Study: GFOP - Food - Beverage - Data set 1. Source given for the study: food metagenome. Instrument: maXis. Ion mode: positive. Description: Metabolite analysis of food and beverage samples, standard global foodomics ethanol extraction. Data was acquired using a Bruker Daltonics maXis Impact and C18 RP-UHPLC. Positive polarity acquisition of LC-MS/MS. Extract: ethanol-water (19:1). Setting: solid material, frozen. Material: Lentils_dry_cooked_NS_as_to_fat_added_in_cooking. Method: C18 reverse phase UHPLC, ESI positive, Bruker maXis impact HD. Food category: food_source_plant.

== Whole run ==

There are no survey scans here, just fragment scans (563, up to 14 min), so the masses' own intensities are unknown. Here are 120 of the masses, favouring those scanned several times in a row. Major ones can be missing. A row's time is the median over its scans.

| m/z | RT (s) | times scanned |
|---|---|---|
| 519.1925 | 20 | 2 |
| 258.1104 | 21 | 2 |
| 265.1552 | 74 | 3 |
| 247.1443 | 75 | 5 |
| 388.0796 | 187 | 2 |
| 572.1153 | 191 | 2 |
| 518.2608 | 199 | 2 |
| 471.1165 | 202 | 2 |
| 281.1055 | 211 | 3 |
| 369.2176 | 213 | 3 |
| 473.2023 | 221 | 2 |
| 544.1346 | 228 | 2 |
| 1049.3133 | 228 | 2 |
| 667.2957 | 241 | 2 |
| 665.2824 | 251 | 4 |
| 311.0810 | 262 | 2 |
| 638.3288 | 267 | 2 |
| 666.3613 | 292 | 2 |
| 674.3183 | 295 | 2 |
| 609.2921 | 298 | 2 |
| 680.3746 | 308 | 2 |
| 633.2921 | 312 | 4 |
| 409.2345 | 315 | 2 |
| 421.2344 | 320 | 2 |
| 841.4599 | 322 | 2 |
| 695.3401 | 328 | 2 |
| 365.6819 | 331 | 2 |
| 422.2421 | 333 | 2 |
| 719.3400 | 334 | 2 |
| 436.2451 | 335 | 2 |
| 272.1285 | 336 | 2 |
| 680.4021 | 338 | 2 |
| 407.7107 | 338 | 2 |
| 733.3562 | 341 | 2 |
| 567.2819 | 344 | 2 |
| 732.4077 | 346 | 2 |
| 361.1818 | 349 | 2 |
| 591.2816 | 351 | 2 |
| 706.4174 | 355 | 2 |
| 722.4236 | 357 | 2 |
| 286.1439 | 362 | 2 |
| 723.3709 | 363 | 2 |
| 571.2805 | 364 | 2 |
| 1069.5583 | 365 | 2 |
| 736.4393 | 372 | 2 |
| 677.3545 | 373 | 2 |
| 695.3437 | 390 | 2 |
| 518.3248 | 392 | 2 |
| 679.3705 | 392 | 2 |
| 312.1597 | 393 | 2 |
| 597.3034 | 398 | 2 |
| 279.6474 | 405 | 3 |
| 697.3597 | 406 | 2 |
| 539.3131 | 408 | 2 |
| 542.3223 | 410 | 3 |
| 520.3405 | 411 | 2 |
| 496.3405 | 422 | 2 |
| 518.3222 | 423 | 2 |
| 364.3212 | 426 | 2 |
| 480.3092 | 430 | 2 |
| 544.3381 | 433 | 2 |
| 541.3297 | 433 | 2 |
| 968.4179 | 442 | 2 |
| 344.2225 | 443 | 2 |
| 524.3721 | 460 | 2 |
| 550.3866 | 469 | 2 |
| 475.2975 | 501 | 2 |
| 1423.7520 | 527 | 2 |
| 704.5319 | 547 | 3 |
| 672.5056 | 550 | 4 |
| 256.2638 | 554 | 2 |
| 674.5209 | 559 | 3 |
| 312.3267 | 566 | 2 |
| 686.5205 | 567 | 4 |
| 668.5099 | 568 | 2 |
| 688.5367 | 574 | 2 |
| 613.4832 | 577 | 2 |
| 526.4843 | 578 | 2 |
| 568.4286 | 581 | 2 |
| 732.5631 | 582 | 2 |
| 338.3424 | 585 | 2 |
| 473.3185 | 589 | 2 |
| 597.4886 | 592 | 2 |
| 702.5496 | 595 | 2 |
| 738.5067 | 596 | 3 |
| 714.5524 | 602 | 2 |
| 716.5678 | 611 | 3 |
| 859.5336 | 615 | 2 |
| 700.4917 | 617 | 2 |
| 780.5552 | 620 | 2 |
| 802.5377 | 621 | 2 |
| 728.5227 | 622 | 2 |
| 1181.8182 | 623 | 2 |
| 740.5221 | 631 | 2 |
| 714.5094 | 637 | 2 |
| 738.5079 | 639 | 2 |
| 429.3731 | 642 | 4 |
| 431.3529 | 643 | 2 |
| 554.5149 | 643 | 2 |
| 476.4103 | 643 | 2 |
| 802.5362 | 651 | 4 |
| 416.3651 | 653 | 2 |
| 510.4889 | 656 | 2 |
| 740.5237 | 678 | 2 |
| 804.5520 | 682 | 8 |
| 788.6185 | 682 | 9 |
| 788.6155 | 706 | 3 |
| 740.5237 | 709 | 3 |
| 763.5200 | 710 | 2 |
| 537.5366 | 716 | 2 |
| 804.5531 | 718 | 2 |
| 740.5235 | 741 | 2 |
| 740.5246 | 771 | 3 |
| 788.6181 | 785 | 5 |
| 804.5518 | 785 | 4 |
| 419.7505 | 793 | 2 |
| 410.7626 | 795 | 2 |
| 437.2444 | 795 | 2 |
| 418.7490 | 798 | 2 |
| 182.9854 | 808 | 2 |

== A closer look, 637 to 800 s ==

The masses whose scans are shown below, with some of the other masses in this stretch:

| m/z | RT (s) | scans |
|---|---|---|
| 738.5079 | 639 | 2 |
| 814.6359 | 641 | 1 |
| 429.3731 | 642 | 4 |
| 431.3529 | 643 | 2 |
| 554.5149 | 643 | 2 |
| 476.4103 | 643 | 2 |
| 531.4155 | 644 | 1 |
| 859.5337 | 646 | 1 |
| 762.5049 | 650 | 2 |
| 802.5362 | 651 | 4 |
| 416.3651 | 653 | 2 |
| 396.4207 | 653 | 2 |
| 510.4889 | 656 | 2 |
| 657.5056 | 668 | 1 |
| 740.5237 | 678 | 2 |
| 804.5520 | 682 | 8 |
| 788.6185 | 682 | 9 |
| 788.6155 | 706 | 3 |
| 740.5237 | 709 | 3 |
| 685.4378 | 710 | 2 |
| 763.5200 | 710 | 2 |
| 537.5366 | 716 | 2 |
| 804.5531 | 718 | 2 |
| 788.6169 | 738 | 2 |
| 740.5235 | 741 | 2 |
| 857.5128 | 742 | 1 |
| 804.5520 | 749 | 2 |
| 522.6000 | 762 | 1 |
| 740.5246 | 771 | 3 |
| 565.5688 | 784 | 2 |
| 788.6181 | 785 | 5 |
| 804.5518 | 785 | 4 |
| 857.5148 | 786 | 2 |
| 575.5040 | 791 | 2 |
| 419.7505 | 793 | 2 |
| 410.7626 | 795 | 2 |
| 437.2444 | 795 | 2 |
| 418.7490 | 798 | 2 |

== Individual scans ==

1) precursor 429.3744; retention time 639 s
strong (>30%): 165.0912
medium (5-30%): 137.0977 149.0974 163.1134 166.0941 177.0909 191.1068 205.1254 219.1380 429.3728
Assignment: Composition C29H49O2+; not identified further. This scan alone may not settle the call. (p = 0.95)

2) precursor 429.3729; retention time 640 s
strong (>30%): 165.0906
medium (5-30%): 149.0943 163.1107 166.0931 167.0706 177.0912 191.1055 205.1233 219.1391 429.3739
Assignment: Fragment formulas: 205.1233 C13H17O2+, 177.0912 C11H13O2+, 165.0906 C10H13O2+. Best ion formula, uncertain: C29H49O2+. (p = 0.58)

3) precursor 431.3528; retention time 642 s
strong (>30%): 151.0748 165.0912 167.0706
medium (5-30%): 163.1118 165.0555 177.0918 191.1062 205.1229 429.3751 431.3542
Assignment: Best ion formula, uncertain: C28H47O3+. This scan alone may not settle the call. (p = 0.70).
Possible structures for C28H46O3 [M+H]+ (probability): CC1=C(C)C2=C(CCC(C)(CCCC(C)CCCC(C)CCCC(C)C)O2)C(=O)C1=O, p=0.07; CC(=CCC1=C(O)C(C)=C(C)C(=O)C1=O)CCCC(C)CCCC(C)CCCC(C)C, p=0.04; Cc1c(O)cc2c(c1C)OC(C)(CCCC(C)CCCC(C)CCCC(C)C)CC2=O, p=0.03; none of these, p=0.86

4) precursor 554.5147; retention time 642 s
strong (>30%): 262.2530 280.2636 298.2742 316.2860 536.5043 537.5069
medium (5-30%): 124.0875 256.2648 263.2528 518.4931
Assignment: Tentatively the lipid Cer 34:1;O3 (C34H67NO4, [M+H]+). (p = 0.61)

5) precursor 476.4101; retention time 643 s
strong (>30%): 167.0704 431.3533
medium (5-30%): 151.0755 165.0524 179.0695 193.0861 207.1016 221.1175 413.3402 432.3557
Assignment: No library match. Formula candidates: C30H54NO3+, score 0.70. Top candidate: [M+H]+ of C30H53NO3. Mass differences fit C2H7N to 431.3533.

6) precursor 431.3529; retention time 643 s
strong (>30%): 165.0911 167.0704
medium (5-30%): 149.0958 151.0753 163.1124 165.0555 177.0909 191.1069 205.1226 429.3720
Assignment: Best ion formula, uncertain: C28H47O3+. This scan alone may not settle the call. (p = 0.70).
Possible structures for C28H46O3 [M+H]+ (probability): CC1=C(C)C2=C(CCC(C)(CCCC(C)CCCC(C)CCCC(C)C)O2)C(=O)C1=O, p=0.07; CC(=CCC1=C(O)C(C)=C(C)C(=O)C1=O)CCCC(C)CCCC(C)CCCC(C)C, p=0.04; Cc1c(O)cc2c(c1C)OC(C)(CCCC(C)CCCC(C)CCCC(C)C)CC2=O, p=0.03; none of these, p=0.86

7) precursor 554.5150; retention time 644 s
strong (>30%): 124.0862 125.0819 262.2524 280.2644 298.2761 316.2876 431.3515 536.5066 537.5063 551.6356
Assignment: Fragments: 280.2644 C18H34NO+, 262.2524 C18H32N+. Composition C34H68NO4+; not identified further.

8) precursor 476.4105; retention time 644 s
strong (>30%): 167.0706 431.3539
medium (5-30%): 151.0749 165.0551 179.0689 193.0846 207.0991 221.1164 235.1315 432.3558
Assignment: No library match. Formula candidates: C30H54NO3+, score 0.60. Top candidate: [M+H]+ of C30H53NO3. Mass differences fit C2H7N to 431.3539. Fragments with one fitting formula: 167.0706 C9H11O3+.

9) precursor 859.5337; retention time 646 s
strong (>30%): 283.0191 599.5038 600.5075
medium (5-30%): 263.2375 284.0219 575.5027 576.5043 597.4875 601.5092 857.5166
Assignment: C45H80O13P+; most likely C45H79O13P as [M+H]+. No structure assigned.

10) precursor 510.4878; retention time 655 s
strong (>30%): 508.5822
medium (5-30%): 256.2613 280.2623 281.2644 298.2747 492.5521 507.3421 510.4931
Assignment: Best ion formula, uncertain: C32H64NO3+. This scan alone may not settle the call. Some main peaks are unassigned, so the spectrum may be mixed.

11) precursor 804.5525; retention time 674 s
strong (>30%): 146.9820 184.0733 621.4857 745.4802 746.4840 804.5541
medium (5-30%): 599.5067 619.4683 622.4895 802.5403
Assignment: C44H80NNaO8P+; most likely C44H80NO8P as [M+Na]+. No structure assigned. (p = 0.81)

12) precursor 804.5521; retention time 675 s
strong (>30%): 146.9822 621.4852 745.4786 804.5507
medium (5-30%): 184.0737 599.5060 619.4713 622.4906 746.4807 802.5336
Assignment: Fragment formulas: 745.4786 C41H71NaO8P+, 599.5060 C39H67O4+, 146.9822 C2H5NaO4P+. C44H80NNaO8P+; most likely C44H80NO8P as [M+Na]+. No structure assigned. (p = 0.81)

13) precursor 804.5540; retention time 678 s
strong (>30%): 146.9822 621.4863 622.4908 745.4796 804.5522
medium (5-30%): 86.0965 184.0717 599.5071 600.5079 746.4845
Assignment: Assigned ions: 745.4796 C41H71NaO8P+, 146.9822 C2H5NaO4P+, 86.0965 C5H12N+. C44H80NNaO8P+; most likely C44H80NO8P as [M+Na]+. No structure assigned. (p = 0.82)

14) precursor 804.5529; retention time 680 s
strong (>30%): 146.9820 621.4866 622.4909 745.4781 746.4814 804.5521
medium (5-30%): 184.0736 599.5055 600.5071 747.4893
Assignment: Assigned product ions: 745.4781 C41H71NaO8P+, 146.9820 C2H5NaO4P+. C44H80NNaO8P+; most likely C44H80NO8P as [M+Na]+. No structure assigned. (p = 0.81)

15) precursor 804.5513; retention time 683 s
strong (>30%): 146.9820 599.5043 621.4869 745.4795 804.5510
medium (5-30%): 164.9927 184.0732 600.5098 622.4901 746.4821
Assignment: C44H80NNaO8P+; most likely C44H80NO8P as [M+Na]+. No structure assigned. (p = 0.82)

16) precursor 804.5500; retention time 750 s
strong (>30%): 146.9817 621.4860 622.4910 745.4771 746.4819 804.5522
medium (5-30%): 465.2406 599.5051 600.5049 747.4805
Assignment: C44H80NNaO8P+; most likely C44H80NO8P as [M+Na]+. No structure assigned. (p = 0.80) Likely class: Glycerophospholipids.

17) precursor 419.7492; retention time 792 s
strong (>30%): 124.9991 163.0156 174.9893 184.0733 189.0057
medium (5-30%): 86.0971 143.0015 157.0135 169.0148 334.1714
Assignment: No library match. No confident formula. Fragments with one fitting formula: 157.0135 C6H5O5+, 86.0971 C5H12N+.

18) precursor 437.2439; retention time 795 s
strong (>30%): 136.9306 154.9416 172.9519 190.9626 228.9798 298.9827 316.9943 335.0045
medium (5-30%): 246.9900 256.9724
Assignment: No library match. No confident formula.

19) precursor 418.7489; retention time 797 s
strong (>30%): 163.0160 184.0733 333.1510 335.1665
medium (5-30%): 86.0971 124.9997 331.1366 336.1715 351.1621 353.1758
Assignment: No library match. No confident formula. Fragments with one fitting formula: 86.0971 C5H12N+.

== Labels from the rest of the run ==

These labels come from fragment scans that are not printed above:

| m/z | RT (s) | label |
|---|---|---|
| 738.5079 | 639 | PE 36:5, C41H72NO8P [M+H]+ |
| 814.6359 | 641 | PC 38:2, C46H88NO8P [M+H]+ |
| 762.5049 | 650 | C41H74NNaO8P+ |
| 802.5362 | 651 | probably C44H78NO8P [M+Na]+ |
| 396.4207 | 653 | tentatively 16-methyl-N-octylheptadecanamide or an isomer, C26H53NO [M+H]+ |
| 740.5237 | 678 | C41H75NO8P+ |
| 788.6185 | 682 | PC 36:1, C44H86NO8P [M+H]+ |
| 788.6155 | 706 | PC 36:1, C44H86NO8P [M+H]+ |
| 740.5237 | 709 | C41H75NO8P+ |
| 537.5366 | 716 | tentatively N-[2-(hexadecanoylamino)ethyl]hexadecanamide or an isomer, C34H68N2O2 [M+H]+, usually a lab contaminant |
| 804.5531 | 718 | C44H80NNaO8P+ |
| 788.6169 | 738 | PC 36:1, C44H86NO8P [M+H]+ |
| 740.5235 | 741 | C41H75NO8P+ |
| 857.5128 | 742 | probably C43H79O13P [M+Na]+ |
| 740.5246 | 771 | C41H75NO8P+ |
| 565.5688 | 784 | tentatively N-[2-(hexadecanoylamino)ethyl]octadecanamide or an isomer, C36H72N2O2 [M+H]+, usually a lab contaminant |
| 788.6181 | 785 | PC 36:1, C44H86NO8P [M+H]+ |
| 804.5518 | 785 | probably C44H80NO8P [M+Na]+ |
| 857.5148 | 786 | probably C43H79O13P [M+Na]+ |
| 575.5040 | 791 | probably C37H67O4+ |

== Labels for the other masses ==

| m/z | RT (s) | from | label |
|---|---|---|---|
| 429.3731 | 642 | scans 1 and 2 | probably C29H49O2+ |
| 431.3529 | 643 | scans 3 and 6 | tentatively C28H47O3+ |
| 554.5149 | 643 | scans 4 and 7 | tentatively Cer 34:1;O3, C34H67NO4 [M+H]+ |
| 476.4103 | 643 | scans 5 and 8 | unlabelled |
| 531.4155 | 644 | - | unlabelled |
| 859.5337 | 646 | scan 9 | probably C45H79O13P [M+H]+ |
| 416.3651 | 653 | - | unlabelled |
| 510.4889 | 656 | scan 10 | tentatively C32H64NO3+ (the spectrum may be mixed) |
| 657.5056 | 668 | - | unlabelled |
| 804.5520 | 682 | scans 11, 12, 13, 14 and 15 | probably C44H80NO8P [M+Na]+ |
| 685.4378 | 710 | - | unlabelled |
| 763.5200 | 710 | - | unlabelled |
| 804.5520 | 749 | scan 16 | probably C44H80NO8P [M+Na]+ |
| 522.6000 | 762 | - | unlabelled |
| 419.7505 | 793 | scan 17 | unlabelled |
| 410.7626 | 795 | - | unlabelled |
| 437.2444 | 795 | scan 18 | unlabelled |
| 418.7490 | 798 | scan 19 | unlabelled |